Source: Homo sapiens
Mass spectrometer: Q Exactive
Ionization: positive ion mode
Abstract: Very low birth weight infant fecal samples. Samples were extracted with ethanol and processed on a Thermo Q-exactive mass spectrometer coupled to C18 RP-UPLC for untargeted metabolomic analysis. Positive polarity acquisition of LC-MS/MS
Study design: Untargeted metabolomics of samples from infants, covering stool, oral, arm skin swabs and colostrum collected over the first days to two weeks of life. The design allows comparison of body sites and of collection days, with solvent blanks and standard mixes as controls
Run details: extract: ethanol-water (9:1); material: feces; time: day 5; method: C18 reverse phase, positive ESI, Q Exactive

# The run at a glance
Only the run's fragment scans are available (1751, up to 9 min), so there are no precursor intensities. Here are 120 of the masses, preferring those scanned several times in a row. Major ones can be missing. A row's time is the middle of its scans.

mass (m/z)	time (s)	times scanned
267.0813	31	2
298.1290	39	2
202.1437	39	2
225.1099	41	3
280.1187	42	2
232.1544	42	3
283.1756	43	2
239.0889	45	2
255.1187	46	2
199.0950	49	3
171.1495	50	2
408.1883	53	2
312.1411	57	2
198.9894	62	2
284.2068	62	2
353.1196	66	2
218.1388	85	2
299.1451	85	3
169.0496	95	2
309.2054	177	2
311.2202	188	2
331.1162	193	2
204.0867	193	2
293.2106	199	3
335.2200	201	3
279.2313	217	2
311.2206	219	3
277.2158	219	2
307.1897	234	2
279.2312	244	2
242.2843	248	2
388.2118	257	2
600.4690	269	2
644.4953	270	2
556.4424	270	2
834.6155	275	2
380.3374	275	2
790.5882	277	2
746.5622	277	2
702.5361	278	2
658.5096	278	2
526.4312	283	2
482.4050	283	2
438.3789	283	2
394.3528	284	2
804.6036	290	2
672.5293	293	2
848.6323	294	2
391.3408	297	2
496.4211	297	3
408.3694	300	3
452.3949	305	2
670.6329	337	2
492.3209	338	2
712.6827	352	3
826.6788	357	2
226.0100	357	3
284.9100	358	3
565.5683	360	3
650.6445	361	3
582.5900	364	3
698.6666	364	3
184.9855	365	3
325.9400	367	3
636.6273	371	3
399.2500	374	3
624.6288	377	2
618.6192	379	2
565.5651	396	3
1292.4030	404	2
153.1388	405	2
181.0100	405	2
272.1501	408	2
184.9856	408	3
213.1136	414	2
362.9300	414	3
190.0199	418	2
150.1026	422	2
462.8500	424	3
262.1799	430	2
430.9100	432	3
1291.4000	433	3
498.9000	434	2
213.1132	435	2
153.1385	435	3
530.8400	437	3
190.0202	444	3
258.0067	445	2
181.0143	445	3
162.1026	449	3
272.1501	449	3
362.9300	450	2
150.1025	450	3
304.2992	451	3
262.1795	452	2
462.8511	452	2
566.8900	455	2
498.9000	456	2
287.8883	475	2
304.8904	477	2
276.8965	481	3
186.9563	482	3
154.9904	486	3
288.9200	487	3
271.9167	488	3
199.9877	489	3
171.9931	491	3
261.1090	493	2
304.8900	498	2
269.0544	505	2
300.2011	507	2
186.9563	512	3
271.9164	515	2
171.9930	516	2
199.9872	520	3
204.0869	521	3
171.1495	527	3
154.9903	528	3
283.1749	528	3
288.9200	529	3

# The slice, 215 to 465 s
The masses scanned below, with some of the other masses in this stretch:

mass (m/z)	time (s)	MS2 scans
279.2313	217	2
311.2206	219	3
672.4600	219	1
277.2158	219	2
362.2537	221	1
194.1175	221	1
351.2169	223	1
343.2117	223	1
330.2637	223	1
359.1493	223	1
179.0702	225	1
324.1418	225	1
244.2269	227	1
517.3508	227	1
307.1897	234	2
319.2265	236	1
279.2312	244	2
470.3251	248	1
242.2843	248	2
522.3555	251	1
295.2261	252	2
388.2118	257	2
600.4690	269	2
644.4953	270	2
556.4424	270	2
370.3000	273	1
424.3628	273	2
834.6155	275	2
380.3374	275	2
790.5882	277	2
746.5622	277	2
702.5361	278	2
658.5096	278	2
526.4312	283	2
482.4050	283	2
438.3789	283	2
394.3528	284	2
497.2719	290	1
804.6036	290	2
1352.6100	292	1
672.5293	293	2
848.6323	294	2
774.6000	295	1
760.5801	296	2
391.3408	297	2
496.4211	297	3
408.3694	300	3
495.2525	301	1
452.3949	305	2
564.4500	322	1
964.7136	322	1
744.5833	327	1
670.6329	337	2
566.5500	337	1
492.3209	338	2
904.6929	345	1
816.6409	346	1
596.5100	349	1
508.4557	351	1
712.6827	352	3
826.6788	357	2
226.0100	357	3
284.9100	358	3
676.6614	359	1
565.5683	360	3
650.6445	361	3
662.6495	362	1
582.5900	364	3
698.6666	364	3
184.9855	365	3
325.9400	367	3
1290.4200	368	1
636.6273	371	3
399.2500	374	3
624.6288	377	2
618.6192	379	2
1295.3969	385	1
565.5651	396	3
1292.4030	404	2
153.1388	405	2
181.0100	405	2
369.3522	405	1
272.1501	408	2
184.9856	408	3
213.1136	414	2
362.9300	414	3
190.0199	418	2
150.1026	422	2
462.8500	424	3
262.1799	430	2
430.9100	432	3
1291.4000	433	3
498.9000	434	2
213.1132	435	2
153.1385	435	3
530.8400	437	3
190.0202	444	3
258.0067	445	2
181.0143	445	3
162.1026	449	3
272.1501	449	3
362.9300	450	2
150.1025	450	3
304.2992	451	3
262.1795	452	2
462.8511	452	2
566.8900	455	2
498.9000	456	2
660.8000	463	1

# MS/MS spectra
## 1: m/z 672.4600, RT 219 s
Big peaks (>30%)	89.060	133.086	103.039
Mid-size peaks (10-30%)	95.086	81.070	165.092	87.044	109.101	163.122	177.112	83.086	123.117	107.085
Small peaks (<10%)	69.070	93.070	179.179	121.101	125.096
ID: Formula candidates: C36H67NO8P+ 0.55. Top candidate: [M+H]+ of C36H66NO8P. Under C36H67NO8P+: peaks explained: 179.179 C13H23+, 165.092 C10H13O2+, 125.096 C8H13O+, 123.117 C9H15+, 121.101 C9H13+, 109.101 C8H13+, 107.085 C8H11+, 103.039 C4H7O3+, 95.086 C7H11+, 93.070 C7H9+, 87.044 C4H7O2+, 83.086 C6H11+, 81.070 C6H9+, 69.070 C5H9+. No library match.

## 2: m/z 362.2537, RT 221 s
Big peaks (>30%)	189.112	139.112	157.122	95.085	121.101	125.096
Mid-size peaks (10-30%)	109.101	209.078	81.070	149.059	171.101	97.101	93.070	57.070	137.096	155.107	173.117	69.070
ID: C18H36NO6+; most likely C18H32O6 as [M+NH4]+. No structure assigned. (p = 0.92).
Fragment ions: m/z 57.070 C4H9+ | m/z 69.070 C5H9+ | m/z 81.070 C6H9+ | m/z 93.070 C7H9+ | m/z 95.085 C7H11+ | m/z 97.101 C7H13+ | m/z 109.101 C8H13+ | m/z 121.101 C9H13+ | m/z 125.096 C8H13O+ | m/z 137.096 C9H13O+ | m/z 139.112 C9H15O+ | m/z 149.059 C9H9O2+ | m/z 155.107 C9H15O2+ | m/z 157.122 C9H17O2+ | m/z 171.101 C9H15O3+ (C9H21NO3 lost) | m/z 173.117 C9H17O3+ (C9H19NO3 lost) | m/z 189.112 C9H17O4+ (C9H19NO2 lost)

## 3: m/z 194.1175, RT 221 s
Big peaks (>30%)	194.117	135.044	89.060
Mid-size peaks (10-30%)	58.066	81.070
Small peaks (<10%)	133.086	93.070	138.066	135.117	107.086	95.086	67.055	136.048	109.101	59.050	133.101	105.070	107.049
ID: Ion formula C11H16NO2+; adduct and structure open. (p = 1.00).
Chance of each structure for C11H16NO2 [M]+: (4-carboxyphenyl)methyl-trimethylazanium, C[N+](C)(C)Cc1ccc(C(=O)O)cc1: 15% | none of these: 85%
Fragment ions: m/z 58.066 C3H8N+ (C8H8O2 lost) | m/z 59.050 C3H7O+ (C8H9NO lost) | m/z 67.055 C5H7+ (C6H9NO2 lost) | m/z 81.070 C6H9+ (C5H7NO2 lost) | m/z 93.070 C7H9+ (C4H7NO2 lost) | m/z 95.086 C7H11+ (C4H5NO2 lost) | m/z 105.070 C8H9+ (C3H7NO2 lost) | m/z 107.049 C7H7O+ (C4H9NO lost) | m/z 107.086 C8H11+ (C3H5NO2 lost) | m/z 109.101 C8H13+ (C3H3NO2 lost) | m/z 133.101 C10H13+ (CH3NO2 lost) | m/z 135.044 C8H7O2+ (C3H9N lost) | m/z 135.117 C10H15+ (CHNO2 lost) | m/z 138.066 C8H10O2+• | m/z 194.117 C11H16NO2+ (precursor)

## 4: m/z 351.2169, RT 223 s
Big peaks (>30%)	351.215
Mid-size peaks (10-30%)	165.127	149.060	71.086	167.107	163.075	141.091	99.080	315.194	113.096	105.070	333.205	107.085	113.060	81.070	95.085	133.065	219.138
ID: Tentative composition C20H31O5+. (p = 0.79).
Fragment ions: m/z 71.086 C5H11+ | m/z 81.070 C6H9+ | m/z 95.085 C7H11+ | m/z 99.080 C6H11O+ | m/z 105.070 C8H9+ | m/z 107.085 C8H11+ | m/z 113.060 C6H9O2+ | m/z 113.096 C7H13O+ | m/z 133.065 C9H9O+ | m/z 141.091 C8H13O2+ | m/z 149.060 C9H9O2+ | m/z 163.075 C10H11O2+ (C10H20O3 lost) | m/z 165.127 C11H17O+ (C9H14O4 lost) | m/z 167.107 C10H15O2+ (C10H16O3 lost) | m/z 219.138 C14H19O2+ (C6H12O3 lost) | m/z 315.194 C20H27O3+ (2 H2O lost) | m/z 333.205 C20H29O4+ (H2O lost) | m/z 351.215 C20H31O5+ (precursor)

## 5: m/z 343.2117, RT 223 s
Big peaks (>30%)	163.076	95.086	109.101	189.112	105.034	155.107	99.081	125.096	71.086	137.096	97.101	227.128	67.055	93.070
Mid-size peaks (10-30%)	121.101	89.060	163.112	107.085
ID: Ion formula C18H31O6+; adduct and structure open. (p = 0.96).
Fragment ions: m/z 67.055 C5H7+ | m/z 71.086 C5H11+ | m/z 89.060 C4H9O2+ | m/z 93.070 C7H9+ | m/z 95.086 C7H11+ | m/z 97.101 C7H13+ | m/z 99.081 C6H11O+ | m/z 105.034 C7H5O+ | m/z 107.085 C8H11+ | m/z 109.101 C8H13+ | m/z 121.101 C9H13+ | m/z 125.096 C8H13O+ | m/z 137.096 C9H13O+ | m/z 155.107 C9H15O2+ (C9H16O4 lost) | m/z 163.076 C10H11O2+ | m/z 163.112 C11H15O+ (C7H16O5 lost) | m/z 189.112 C9H17O4+ (C9H14O2 lost) | m/z 227.128 C12H19O4+ (C6H12O2 lost)

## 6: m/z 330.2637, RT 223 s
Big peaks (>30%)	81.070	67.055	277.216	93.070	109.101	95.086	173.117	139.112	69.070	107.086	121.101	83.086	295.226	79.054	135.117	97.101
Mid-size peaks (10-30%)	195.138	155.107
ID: C18H36NO4+; most likely C18H32O4 as [M+NH4]+. No structure assigned. (p = 0.99).
Fragment ions: m/z 67.055 C5H7+ | m/z 69.070 C5H9+ | m/z 79.054 C6H7+ | m/z 81.070 C6H9+ | m/z 83.086 C6H11+ | m/z 93.070 C7H9+ | m/z 95.086 C7H11+ | m/z 97.101 C7H13+ | m/z 107.086 C8H11+ | m/z 109.101 C8H13+ | m/z 121.101 C9H13+ | m/z 135.117 C10H15+ | m/z 139.112 C9H15O+ (C9H21NO3 lost) | m/z 155.107 C9H15O2+ (C9H21NO2 lost) | m/z 173.117 C9H17O3+ (C9H19NO lost) | m/z 277.216 C18H29O2+ (2 H2O + NH3 lost) | m/z 295.226 C18H31O3+ (H2O + NH3 lost)

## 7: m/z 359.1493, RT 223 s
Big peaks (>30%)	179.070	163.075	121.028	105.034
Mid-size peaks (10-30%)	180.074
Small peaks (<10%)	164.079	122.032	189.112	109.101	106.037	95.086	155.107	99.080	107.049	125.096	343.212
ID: C20H23O6+; most likely C20H22O6 as [M+H]+. No structure assigned. (p = 0.99).
Fragment ions: m/z 105.034 C7H5O+ | m/z 121.028 C7H5O2+ | m/z 163.075 C10H11O2+ (C10H12O4 lost) | m/z 179.070 C10H11O3+ (C10H12O3 lost)

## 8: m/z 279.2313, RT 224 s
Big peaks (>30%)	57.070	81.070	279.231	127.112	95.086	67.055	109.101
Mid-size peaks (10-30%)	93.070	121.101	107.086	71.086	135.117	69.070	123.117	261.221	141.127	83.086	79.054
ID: Ion formula C18H31O2+; adduct and structure open. (p = 1.00).
Fragment ions: m/z 57.070 C4H9+ | m/z 67.055 C5H7+ | m/z 69.070 C5H9+ | m/z 71.086 C5H11+ | m/z 79.054 C6H7+ | m/z 81.070 C6H9+ (C12H22O2 lost) | m/z 83.086 C6H11+ (C12H20O2 lost) | m/z 93.070 C7H9+ (C11H22O2 lost) | m/z 95.086 C7H11+ (C11H20O2 lost) | m/z 107.086 C8H11+ (C10H20O2 lost) | m/z 109.101 C8H13+ (C10H18O2 lost) | m/z 121.101 C9H13+ (C9H18O2 lost) | m/z 123.117 C9H15+ (C9H16O2 lost) | m/z 127.112 C8H15O+ (C10H16O lost) | m/z 135.117 C10H15+ (C8H16O2 lost) | m/z 141.127 C9H17O+ (C9H14O lost) | m/z 261.221 C18H29O+ (H2O lost) | m/z 279.231 C18H31O2+ (precursor)

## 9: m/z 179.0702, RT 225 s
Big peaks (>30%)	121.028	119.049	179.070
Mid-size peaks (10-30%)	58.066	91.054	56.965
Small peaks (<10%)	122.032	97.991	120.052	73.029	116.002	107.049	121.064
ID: Ion formula C10H11O3+; adduct and structure open. (p = 1.00).
Fragment ions: m/z 73.029 C3H5O2+ (C7H6O lost) | m/z 91.054 C7H7+ (C3H4O3 lost) | m/z 119.049 C8H7O+ (C2H4O2 lost) | m/z 121.028 C7H5O2+ (C3H6O lost) | m/z 179.070 C10H11O3+ (precursor)

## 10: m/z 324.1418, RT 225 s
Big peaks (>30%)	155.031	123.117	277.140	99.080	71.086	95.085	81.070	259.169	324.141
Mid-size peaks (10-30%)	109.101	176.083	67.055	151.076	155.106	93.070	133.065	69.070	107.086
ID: C14H23NNaO6+; most likely C14H23NO6 as [M+Na]+. No structure assigned. (p = 0.91).
Fragment ions: m/z 67.055 C5H7+ | m/z 69.070 C5H9+ | m/z 71.086 C5H11+ | m/z 81.070 C6H9+ | m/z 93.070 C7H9+ | m/z 95.085 C7H11+ | m/z 99.080 C6H11O+ | m/z 107.086 C8H11+ | m/z 109.101 C8H13+ | m/z 123.117 C9H15+ | m/z 133.065 C9H9O+ | m/z 151.076 C9H11O2+ (C5H12NNaO4 lost) | m/z 155.031 C5H8NaO4+ (C9H15NO2 lost) | m/z 155.106 C9H15O2+ (C5H8NNaO4 lost) | m/z 176.083 C11H12O2+• | m/z 324.141 C14H23NNaO6+ (precursor)

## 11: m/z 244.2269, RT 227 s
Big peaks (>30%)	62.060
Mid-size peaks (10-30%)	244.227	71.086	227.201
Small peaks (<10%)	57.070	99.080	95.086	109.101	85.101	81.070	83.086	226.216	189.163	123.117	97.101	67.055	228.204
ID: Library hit: N-lauroylethanolamine; C14H29NO2; [M+H]+; CCCCCCCCCCCC(=O)NCCO. Branching and double-bond position are not determined by this spectrum.
Fragment ions: m/z 57.070 C4H9+ (C10H21NO2 lost) | m/z 62.060 C2H8NO+ (C12H22O lost) | m/z 67.055 C5H7+ | m/z 71.086 C5H11+ (C9H19NO2 lost) | m/z 81.070 C6H9+ | m/z 95.086 C7H11+ | m/z 109.101 C8H13+ | m/z 226.216 C14H28NO+ (H2O lost) | m/z 227.201 C14H27O2+ (NH3 lost) | m/z 244.227 C14H30NO2+ (precursor)

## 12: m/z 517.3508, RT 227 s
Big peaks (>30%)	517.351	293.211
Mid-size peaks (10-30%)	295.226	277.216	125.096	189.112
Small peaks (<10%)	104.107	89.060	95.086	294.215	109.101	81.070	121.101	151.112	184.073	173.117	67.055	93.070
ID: Fragments with one fitting formula: 121.101 C9H13+, 109.101 C8H13+, 104.107 C5H14NO+, 95.086 C7H11+, 93.070 C7H9+, 89.060 C4H9O2+, 81.070 C6H9+, 67.055 C5H7+. Possible markers: 104.107 (choline), 89.060 (polyethylene glycol unit). No confident formula. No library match.

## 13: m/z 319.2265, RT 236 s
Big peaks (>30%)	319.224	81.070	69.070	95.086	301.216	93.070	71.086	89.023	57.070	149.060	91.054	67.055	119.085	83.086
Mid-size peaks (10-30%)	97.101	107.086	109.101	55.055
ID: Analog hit: FA 18:4 | [M+H]+ | delta +42.0106 | +C2H2O. 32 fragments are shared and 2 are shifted. That gives C20H30O3 ([M+H]+). The link is tentative.
Fragment ions: m/z 55.055 C4H7+ | m/z 57.070 C4H9+ | m/z 67.055 C5H7+ | m/z 69.070 C5H9+ | m/z 71.086 C5H11+ | m/z 81.070 C6H9+ | m/z 83.086 C6H11+ | m/z 91.054 C7H7+ | m/z 93.070 C7H9+ | m/z 95.086 C7H11+ | m/z 97.101 C7H13+ | m/z 107.086 C8H11+ | m/z 109.101 C8H13+ | m/z 119.085 C9H11+ | m/z 301.216 C20H29O2+ (H2O lost) | m/z 319.224 C20H31O3+ (precursor)

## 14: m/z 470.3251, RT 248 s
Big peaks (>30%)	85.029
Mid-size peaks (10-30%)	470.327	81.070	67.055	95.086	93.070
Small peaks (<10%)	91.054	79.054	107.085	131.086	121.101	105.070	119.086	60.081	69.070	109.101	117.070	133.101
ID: Ion formula C29H44NO4+; adduct and structure open. (p = 0.99).
Fragment ions: m/z 60.081 C3H10N+ | m/z 67.055 C5H7+ | m/z 69.070 C5H9+ | m/z 79.054 C6H7+ | m/z 81.070 C6H9+ | m/z 85.029 C4H5O2+ | m/z 91.054 C7H7+ | m/z 93.070 C7H9+ | m/z 95.086 C7H11+ | m/z 105.070 C8H9+ | m/z 107.085 C8H11+ | m/z 109.101 C8H13+ | m/z 117.070 C9H9+ | m/z 119.086 C9H11+ | m/z 121.101 C9H13+ | m/z 131.086 C10H11+ | m/z 133.101 C10H13+ | m/z 470.327 C29H44NO4+ (precursor)

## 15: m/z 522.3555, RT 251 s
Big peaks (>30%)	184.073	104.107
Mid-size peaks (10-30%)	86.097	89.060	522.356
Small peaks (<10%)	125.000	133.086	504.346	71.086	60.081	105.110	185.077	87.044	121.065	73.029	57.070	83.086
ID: lysophosphatidylcholine; LPC 18:1; C26H52NO7P; [M+H]+.
Fragment ions: m/z 60.081 C3H10N+ | m/z 71.086 C5H11+ | m/z 86.097 C5H12N+ | m/z 104.107 C5H14NO+ | m/z 125.000 C2H6O4P+ | m/z 184.073 C5H15NO4P+ | m/z 504.346 C26H51NO6P+ (H2O lost) | m/z 522.356 C26H53NO7P+ (precursor)

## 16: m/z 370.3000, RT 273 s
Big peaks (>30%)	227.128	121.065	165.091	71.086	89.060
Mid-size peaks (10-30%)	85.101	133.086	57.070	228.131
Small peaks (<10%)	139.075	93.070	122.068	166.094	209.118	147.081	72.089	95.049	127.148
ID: Fragments with one fitting formula: 93.070 C7H9+, 89.060 C4H9O2+, 85.101 C6H13+, 71.086 C5H11+, 57.070 C4H9+. Possible markers: 89.060 (polyethylene glycol unit). No confident formula. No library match.

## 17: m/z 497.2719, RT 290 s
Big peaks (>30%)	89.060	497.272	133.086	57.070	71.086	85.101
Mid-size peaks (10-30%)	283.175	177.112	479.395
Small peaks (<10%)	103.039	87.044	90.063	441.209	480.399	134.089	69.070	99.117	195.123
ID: C24H42NaO9+; most likely C24H42O9 as [M+Na]+. No structure assigned. (p = 0.92).
Fragment ions: m/z 57.070 C4H9+ | m/z 71.086 C5H11+ | m/z 85.101 C6H13+ | m/z 87.044 C4H7O2+ | m/z 89.060 C4H9O2+ | m/z 103.039 C4H7O3+ | m/z 133.086 C6H13O3+ | m/z 177.112 C8H17O4+ | m/z 283.175 C12H27O7+ | m/z 441.209 C20H34NaO9+ (C4H8 lost) | m/z 497.272 C24H42NaO9+ (precursor)

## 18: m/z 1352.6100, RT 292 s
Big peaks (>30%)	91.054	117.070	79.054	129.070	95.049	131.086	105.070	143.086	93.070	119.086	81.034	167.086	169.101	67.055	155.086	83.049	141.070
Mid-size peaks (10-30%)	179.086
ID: Fragments with one fitting formula: 169.101 C13H13+, 155.086 C12H11+, 143.086 C11H11+, 141.070 C11H9+, 131.086 C10H11+, 129.070 C10H9+, 119.086 C9H11+, 117.070 C9H9+, 105.070 C8H9+, 93.070 C7H9+, 91.054 C7H7+, 79.054 C6H7+, 67.055 C5H7+. Possible markers: 91.054 (benzyl or tropylium). No confident formula. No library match.

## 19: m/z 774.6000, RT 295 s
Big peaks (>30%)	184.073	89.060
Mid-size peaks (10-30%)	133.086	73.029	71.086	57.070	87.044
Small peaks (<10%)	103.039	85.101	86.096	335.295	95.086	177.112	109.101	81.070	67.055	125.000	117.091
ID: phosphatidylcholine; PC 35:1; C43H84NO8P; [M+H]+.
Fragment ions: m/z 57.070 C4H9+ | m/z 67.055 C5H7+ | m/z 71.086 C5H11+ | m/z 73.029 C3H5O2+ | m/z 81.070 C6H9+ | m/z 85.101 C6H13+ | m/z 86.096 C5H12N+ | m/z 87.044 C4H7O2+ | m/z 95.086 C7H11+ | m/z 103.039 C4H7O3+ | m/z 109.101 C8H13+ | m/z 117.091 C6H13O2+ | m/z 125.000 C2H6O4P+ | m/z 184.073 C5H15NO4P+ | m/z 335.295 C22H39O2+

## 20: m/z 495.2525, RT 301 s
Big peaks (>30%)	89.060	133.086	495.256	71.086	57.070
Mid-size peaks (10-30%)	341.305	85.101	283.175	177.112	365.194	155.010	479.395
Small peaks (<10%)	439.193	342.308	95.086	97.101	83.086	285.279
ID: Fragments with one fitting formula: 97.101 C7H13+, 95.086 C7H11+, 89.060 C4H9O2+, 85.101 C6H13+, 83.086 C6H11+, 71.086 C5H11+, 57.070 C4H9+. Possible markers: 89.060 (polyethylene glycol unit). No confident formula. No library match.

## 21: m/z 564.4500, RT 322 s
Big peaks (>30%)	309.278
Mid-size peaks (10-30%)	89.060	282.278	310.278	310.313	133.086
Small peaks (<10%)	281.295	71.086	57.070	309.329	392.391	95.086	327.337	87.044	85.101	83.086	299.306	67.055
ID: Ion formula C30H62NO8+; adduct and structure open. (p = 1.00).
Fragment ions: m/z 57.070 C4H9+ | m/z 71.086 C5H11+ | m/z 282.278 C18H36NO+ | m/z 309.278 C20H37O2+

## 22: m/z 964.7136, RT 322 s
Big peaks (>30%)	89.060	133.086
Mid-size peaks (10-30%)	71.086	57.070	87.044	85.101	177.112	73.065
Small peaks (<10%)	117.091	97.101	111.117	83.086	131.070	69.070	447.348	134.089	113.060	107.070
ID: C48H102NO17+; most likely C48H98O17 as [M+NH4]+. No structure assigned. (p = 0.96).
Fragment ions: m/z 57.070 C4H9+ | m/z 69.070 C5H9+ | m/z 71.086 C5H11+ | m/z 73.065 C4H9O+ | m/z 83.086 C6H11+ | m/z 85.101 C6H13+ | m/z 87.044 C4H7O2+ | m/z 89.060 C4H9O2+ | m/z 97.101 C7H13+ | m/z 111.117 C8H15+ | m/z 117.091 C6H13O2+ | m/z 131.070 C6H11O3+ | m/z 133.086 C6H13O3+ | m/z 177.112 C8H17O4+

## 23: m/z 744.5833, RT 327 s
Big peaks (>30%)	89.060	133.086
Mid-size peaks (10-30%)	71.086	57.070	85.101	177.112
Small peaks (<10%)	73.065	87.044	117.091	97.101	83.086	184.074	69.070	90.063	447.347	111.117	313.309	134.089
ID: C38H82NO12+; most likely C38H78O12 as [M+NH4]+. No structure assigned. (p = 0.99).
Chance of each structure for C38H78O12 [M+NH4]+: CCCCCCCCCCCCCCCCOCCOCCOCCOCCOCCOCCOCCOCCOCCOCCOCCO: 44% | none of these: 56%
Fragment ions: m/z 57.070 C4H9+ | m/z 69.070 C5H9+ | m/z 71.086 C5H11+ | m/z 73.065 C4H9O+ | m/z 83.086 C6H11+ | m/z 85.101 C6H13+ | m/z 87.044 C4H7O2+ | m/z 89.060 C4H9O2+ | m/z 97.101 C7H13+ | m/z 117.091 C6H13O2+ | m/z 133.086 C6H13O3+ | m/z 177.112 C8H17O4+

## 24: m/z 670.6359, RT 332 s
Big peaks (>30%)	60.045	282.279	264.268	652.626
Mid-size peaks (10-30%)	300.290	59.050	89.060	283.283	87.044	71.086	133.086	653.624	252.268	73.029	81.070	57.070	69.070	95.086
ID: C41H84NO5+; most likely C41H83NO5 as [M+H]+. No structure assigned. (p = 0.96).
Fragment ions: m/z 57.070 C4H9+ | m/z 59.050 C3H7O+ | m/z 60.045 C2H6NO+ | m/z 69.070 C5H9+ | m/z 71.086 C5H11+ | m/z 73.029 C3H5O2+ | m/z 81.070 C6H9+ | m/z 87.044 C4H7O2+ | m/z 95.086 C7H11+ | m/z 252.268 C17H34N+ | m/z 264.268 C18H34N+ | m/z 282.279 C18H36NO+ | m/z 300.290 C18H38NO2+ | m/z 652.626 C41H82NO4+ (H2O lost)

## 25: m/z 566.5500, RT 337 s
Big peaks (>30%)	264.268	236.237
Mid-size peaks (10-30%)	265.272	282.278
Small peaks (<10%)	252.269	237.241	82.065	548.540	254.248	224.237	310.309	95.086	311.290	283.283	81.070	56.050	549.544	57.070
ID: [M+H]+ of Cer 36:1;O2, C36H71NO3 (rule-based lipid annotation).
Fragment ions: m/z 82.065 C5H8N+ | m/z 224.237 C15H30N+ | m/z 236.237 C16H30N+ | m/z 252.269 C17H34N+ | m/z 254.248 C16H32NO+ | m/z 264.268 C18H34N+ | m/z 282.278 C18H36NO+ | m/z 310.309 C20H40NO+ | m/z 548.540 C36H70NO2+ (H2O lost)

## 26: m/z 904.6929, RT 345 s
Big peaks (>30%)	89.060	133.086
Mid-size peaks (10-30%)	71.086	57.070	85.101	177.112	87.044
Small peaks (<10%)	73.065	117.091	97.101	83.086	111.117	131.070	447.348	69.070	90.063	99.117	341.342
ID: C46H98NO15+; most likely C46H94O15 as [M+NH4]+. No structure assigned. (p = 0.93).
Chance of each structure for C46H94O15 [M+NH4]+: CCCCCCCCCCCCCCCCCCOCCOCCOCCOCCOCCOCCOCCOCCOCCOCCOCCOCCOCCOCCO: 49% | none of these: 51%
Fragment ions: m/z 57.070 C4H9+ | m/z 71.086 C5H11+ | m/z 73.065 C4H9O+ | m/z 83.086 C6H11+ | m/z 85.101 C6H13+ | m/z 87.044 C4H7O2+ | m/z 89.060 C4H9O2+ | m/z 97.101 C7H13+ | m/z 111.117 C8H15+ | m/z 117.091 C6H13O2+ | m/z 133.086 C6H13O3+ | m/z 177.112 C8H17O4+

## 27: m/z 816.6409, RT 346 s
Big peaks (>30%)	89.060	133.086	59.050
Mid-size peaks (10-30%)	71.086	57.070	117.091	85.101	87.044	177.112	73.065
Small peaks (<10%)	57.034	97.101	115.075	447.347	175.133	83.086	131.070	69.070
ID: C42H90NO13+; most likely C42H86O13 as [M+NH4]+. No structure assigned. (p = 0.95). Likely class: Organooxygen compounds.
Chance of each structure for C42H86O13 [M+NH4]+: CCCCCCCCCCCCCCCCCCOCCOCCOCCOCCOCCOCCOCCOCCOCCOCCOCCOCCO: 49% | none of these: 51%
Fragment ions: m/z 57.034 C3H5O+ | m/z 57.070 C4H9+ | m/z 59.050 C3H7O+ | m/z 71.086 C5H11+ | m/z 73.065 C4H9O+ | m/z 83.086 C6H11+ | m/z 85.101 C6H13+ | m/z 87.044 C4H7O2+ | m/z 89.060 C4H9O2+ | m/z 97.101 C7H13+ | m/z 115.075 C6H11O2+ | m/z 117.091 C6H13O2+ | m/z 133.086 C6H13O3+ | m/z 175.133 C9H19O3+ | m/z 177.112 C8H17O4+ | m/z 447.347 C28H47O4+

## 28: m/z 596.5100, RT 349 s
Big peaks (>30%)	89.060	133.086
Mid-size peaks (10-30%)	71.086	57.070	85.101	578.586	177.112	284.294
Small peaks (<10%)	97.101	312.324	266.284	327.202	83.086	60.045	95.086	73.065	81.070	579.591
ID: C32H70NO8+; most likely C32H66O8 as [M+NH4]+. No structure assigned. (p = 0.96).
Chance of each structure for C32H66O8 [M+NH4]+: CCCCCCCCCCCCCCCCCCOCCOCCOCCOCCOCCOCCOCCO: 51% | none of these: 49%
Fragment ions: m/z 57.070 C4H9+ | m/z 71.086 C5H11+ | m/z 73.065 C4H9O+ | m/z 81.070 C6H9+ | m/z 83.086 C6H11+ | m/z 85.101 C6H13+ | m/z 95.086 C7H11+ | m/z 97.101 C7H13+ | m/z 266.284 C18H36N+ | m/z 284.294 C18H38NO+ | m/z 312.324 C20H42NO+ | m/z 327.202 C14H31O8+

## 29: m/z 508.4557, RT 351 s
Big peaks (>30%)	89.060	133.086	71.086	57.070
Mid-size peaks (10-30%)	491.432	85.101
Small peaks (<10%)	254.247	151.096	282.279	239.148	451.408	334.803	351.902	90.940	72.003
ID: C28H62NO6+; most likely C28H58O6 as [M+NH4]+. No structure assigned. (p = 0.93).
Chance of each structure for C28H58O6 [M+NH4]+: 2-[2-[2-[2-(2-octadecoxyethoxy)ethoxy]ethoxy]ethoxy]ethanol, CCCCCCCCCCCCCCCCCCOCCOCCOCCOCCOCCO: 48% | none of these: 52%
Fragment ions: m/z 57.070 C4H9+ | m/z 71.086 C5H11+ | m/z 85.101 C6H13+ | m/z 151.096 C6H15O4+ | m/z 239.148 C10H23O6+ | m/z 254.247 C16H32NO+ | m/z 491.432 C28H59O6+ (NH3 lost)

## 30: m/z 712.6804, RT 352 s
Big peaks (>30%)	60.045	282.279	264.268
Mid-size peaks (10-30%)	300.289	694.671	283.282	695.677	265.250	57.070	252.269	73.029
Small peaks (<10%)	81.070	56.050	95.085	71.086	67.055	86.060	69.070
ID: Ion formula C44H90NO5+; adduct and structure open. (p = 0.99). Likely class: Sphingolipids.
Fragment ions: m/z 56.050 C3H6N+ | m/z 57.070 C4H9+ | m/z 60.045 C2H6NO+ | m/z 67.055 C5H7+ | m/z 69.070 C5H9+ | m/z 71.086 C5H11+ | m/z 73.029 C3H5O2+ | m/z 81.070 C6H9+ | m/z 86.060 C4H8NO+ | m/z 95.085 C7H11+ | m/z 252.269 C17H34N+ | m/z 264.268 C18H34N+ | m/z 282.279 C18H36NO+ | m/z 300.289 C18H38NO2+ | m/z 694.671 C44H88NO4+ (H2O lost)

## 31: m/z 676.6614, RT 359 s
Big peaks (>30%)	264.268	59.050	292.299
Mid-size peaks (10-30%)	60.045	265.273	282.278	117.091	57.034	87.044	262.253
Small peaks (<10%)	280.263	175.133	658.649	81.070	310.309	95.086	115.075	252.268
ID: ceramide; Cer 44:2;O2; C44H85NO3; [M+H]+.
Fragment ions: m/z 57.034 C3H5O+ | m/z 59.050 C3H7O+ | m/z 60.045 C2H6NO+ | m/z 81.070 C6H9+ | m/z 87.044 C4H7O2+ | m/z 95.086 C7H11+ | m/z 115.075 C6H11O2+ | m/z 117.091 C6H13O2+ | m/z 175.133 C9H19O3+ | m/z 252.268 C17H34N+ | m/z 262.253 C18H32N+ | m/z 264.268 C18H34N+ | m/z 280.263 C18H34NO+ | m/z 282.278 C18H36NO+ | m/z 292.299 C20H38N+ | m/z 310.309 C20H40NO+ | m/z 658.649 C44H84NO2+ (H2O lost)

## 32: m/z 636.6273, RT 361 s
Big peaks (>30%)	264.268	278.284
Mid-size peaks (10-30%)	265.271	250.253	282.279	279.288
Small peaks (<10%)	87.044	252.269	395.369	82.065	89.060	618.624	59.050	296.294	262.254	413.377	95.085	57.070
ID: [M+H]+ of Cer 41:1;O2, C41H81NO3 (rule-based lipid annotation).
Fragment ions: m/z 59.050 C3H7O+ | m/z 82.065 C5H8N+ | m/z 87.044 C4H7O2+ | m/z 250.253 C17H32N+ | m/z 252.269 C17H34N+ | m/z 264.268 C18H34N+ | m/z 278.284 C19H36N+ | m/z 282.279 C18H36NO+

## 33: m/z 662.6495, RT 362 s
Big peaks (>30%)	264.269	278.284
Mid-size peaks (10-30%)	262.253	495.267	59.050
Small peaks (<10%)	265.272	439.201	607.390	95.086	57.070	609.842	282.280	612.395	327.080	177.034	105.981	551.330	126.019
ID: Lipid Cer 43:2;O2 (C43H83NO3, [M+H]+); chains and positions are not fixed. (p = 0.93).
Fragment ions: m/z 57.070 C4H9+ | m/z 59.050 C3H7O+ | m/z 95.086 C7H11+ | m/z 262.253 C18H32N+ | m/z 264.269 C18H34N+ | m/z 278.284 C19H36N+ | m/z 282.280 C18H36NO+

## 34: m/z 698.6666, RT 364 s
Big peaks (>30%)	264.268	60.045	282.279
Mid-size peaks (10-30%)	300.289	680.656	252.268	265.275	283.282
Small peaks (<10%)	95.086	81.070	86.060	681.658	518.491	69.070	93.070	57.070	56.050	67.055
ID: Ion formula C43H88NO5+; adduct and structure open. (p = 1.00).
Fragment ions: m/z 56.050 C3H6N+ | m/z 57.070 C4H9+ | m/z 60.045 C2H6NO+ | m/z 67.055 C5H7+ | m/z 69.070 C5H9+ | m/z 81.070 C6H9+ | m/z 86.060 C4H8NO+ | m/z 93.070 C7H9+ | m/z 95.086 C7H11+ | m/z 252.268 C17H34N+ | m/z 264.268 C18H34N+ | m/z 282.279 C18H36NO+ | m/z 300.289 C18H38NO2+ | m/z 680.656 C43H86NO4+ (H2O lost)

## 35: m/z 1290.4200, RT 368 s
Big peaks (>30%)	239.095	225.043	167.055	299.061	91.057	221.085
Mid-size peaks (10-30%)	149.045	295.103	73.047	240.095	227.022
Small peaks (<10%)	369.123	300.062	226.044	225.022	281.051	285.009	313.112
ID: Likely siloxane background ion. (p = 0.95)

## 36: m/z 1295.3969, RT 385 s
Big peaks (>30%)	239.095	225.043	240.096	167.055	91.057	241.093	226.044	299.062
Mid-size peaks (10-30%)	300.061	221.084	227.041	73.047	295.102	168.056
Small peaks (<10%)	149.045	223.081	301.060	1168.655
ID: Likely siloxane background ion. (p = 0.95)

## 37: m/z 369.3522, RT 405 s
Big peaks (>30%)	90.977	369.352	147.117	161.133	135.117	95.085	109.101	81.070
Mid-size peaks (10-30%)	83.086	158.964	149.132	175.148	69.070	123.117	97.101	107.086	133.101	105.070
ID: Ion formula C27H45+; adduct and structure open. (p = 1.00). Likely class: Steroids and steroid derivatives.
Fragment ions: m/z 69.070 C5H9+ | m/z 81.070 C6H9+ | m/z 83.086 C6H11+ | m/z 95.085 C7H11+ | m/z 97.101 C7H13+ | m/z 105.070 C8H9+ | m/z 107.086 C8H11+ | m/z 109.101 C8H13+ | m/z 123.117 C9H15+ | m/z 133.101 C10H13+ | m/z 135.117 C10H15+ | m/z 147.117 C11H15+ | m/z 149.132 C11H17+ | m/z 161.133 C12H17+ | m/z 175.148 C13H19+ (C14H26 lost) | m/z 369.352 C27H45+ (precursor)

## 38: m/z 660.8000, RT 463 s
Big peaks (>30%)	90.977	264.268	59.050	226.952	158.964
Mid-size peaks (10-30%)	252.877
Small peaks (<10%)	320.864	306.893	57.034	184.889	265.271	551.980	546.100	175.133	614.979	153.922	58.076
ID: Likely inorganic or metal-containing ion. (p = 0.80)

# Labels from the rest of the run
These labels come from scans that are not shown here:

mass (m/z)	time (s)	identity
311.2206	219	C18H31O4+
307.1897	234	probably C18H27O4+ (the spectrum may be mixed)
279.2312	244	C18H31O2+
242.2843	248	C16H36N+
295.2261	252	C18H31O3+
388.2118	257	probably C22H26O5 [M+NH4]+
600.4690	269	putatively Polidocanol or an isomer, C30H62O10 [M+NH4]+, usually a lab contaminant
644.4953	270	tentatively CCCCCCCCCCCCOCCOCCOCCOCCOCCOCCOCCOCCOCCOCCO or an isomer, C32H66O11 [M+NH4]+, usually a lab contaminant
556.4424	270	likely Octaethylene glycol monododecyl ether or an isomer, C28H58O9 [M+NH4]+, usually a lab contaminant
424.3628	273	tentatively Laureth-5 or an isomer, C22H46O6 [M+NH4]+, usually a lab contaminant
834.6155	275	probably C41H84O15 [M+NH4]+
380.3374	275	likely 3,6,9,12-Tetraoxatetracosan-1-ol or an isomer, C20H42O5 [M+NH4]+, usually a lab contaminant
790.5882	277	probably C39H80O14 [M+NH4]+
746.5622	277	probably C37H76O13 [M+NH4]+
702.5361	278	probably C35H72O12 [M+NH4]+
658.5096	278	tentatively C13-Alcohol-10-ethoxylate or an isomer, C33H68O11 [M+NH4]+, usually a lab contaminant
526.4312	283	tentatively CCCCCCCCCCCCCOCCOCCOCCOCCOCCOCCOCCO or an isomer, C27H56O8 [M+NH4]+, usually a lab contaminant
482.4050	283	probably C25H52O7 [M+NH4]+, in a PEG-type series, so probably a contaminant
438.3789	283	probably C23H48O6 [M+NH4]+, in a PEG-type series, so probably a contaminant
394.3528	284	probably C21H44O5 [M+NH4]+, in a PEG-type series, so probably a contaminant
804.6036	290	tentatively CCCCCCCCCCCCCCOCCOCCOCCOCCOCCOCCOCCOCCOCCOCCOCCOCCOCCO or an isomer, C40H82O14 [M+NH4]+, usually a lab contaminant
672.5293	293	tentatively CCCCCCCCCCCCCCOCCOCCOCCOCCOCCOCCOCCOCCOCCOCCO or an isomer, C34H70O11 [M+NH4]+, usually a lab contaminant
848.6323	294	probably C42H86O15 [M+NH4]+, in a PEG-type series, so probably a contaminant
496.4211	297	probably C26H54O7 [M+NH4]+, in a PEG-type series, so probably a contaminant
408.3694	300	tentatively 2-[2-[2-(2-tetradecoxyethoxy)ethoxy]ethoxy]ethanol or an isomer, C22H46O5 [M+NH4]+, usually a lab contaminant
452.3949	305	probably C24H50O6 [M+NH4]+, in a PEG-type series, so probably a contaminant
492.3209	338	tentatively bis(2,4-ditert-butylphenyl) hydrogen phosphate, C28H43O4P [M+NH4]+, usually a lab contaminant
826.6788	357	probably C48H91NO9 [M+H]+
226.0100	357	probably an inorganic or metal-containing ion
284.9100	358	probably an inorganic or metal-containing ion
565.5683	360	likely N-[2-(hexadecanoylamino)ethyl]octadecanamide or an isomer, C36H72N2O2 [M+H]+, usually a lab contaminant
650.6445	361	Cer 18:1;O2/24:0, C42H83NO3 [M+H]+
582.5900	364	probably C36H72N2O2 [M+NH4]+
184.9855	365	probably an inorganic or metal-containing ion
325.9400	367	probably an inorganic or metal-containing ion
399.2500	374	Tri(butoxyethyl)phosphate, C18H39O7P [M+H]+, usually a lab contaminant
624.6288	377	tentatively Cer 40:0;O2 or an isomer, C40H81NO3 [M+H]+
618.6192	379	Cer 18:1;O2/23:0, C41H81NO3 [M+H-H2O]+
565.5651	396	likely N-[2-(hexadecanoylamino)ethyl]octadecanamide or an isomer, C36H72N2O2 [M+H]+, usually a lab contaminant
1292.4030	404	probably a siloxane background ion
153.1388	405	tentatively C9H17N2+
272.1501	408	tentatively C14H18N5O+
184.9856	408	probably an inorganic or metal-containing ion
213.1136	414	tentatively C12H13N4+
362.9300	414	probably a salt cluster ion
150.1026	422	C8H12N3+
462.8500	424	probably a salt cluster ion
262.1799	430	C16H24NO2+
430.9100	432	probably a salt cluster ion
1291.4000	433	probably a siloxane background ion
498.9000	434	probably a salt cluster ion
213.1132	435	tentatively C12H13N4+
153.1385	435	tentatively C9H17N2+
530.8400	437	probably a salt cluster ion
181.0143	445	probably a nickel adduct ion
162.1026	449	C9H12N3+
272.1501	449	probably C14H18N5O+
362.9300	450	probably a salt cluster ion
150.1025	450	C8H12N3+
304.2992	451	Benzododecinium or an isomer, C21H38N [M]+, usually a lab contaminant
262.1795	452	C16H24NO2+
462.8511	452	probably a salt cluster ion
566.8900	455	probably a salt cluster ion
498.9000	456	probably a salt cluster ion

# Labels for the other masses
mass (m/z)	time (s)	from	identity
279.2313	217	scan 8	C18H31O2+
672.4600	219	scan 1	not assigned
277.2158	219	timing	probably [M+H-2H2O]+ of the molecule that gives 330.2637 (C18H32O4)
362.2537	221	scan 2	probably C18H32O6 [M+NH4]+
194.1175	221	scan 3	C11H16NO2+
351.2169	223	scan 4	tentatively C20H31O5+
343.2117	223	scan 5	C18H31O6+
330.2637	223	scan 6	probably C18H32O4 [M+NH4]+
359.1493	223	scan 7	probably C20H22O6 [M+H]+
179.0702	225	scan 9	C10H11O3+
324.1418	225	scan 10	probably C14H23NO6 [M+Na]+
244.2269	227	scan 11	putatively N-lauroylethanolamine or an isomer, C14H29NO2 [M+H]+
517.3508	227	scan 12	not assigned
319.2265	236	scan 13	probably C20H30O3 [M+H]+
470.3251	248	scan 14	C29H44NO4+
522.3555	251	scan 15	LPC 18:1, C26H52NO7P [M+H]+
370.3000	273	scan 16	not assigned
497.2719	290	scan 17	probably C24H42O9 [M+Na]+
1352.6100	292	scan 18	not assigned
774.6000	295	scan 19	PC 35:1, C43H84NO8P [M+H]+
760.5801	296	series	likely an ethoxylated polymer, one of a series with steps of C2H4O
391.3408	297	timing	probably [M+H]+ of the molecule that gives 408.3694 (C22H46O5), usually a lab contaminant
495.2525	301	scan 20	not assigned
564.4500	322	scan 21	C30H62NO8+
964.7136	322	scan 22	probably C48H98O17 [M+NH4]+, in a PEG-type series, so probably a contaminant
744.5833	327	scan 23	probably C38H78O12 [M+NH4]+, in a PEG-type series, so probably a contaminant
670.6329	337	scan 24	probably C41H83NO5 [M+H]+
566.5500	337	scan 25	Cer 36:1;O2, C36H71NO3 [M+H]+
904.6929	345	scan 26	probably C46H94O15 [M+NH4]+, in a PEG-type series, so probably a contaminant
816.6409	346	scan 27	probably C42H86O13 [M+NH4]+, in a PEG-type series, so probably a contaminant
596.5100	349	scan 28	probably C32H66O8 [M+NH4]+, in a PEG-type series, so probably a contaminant
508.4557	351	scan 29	probably C28H58O6 [M+NH4]+, in a PEG-type series, so probably a contaminant
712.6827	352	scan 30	C44H90NO5+
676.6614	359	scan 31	Cer 44:2;O2, C44H85NO3 [M+H]+
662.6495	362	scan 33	Cer 43:2;O2, C43H83NO3 [M+H]+
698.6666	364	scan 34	C43H88NO5+
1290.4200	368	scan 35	probably a siloxane background ion
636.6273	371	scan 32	Cer 41:1;O2, C41H81NO3 [M+H]+
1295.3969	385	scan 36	probably a siloxane background ion
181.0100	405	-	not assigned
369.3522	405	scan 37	C27H45+
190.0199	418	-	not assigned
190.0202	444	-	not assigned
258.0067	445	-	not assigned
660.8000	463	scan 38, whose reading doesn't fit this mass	not assigned

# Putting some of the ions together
- At 223 s, 2 masses probably come from one molecule, C18H32O4: 330.2637 [M+NH4]+ and 277.2158 [M+H-2H2O]+.
- At 300 s, 2 masses probably come from one molecule, tentatively 2-[2-[2-(2-tetradecoxyethoxy)ethoxy]ethoxy]ethanol or an isomer (C22H46O5), usually a lab contaminant: 408.3694 [M+NH4]+ and 391.3408 [M+H]+.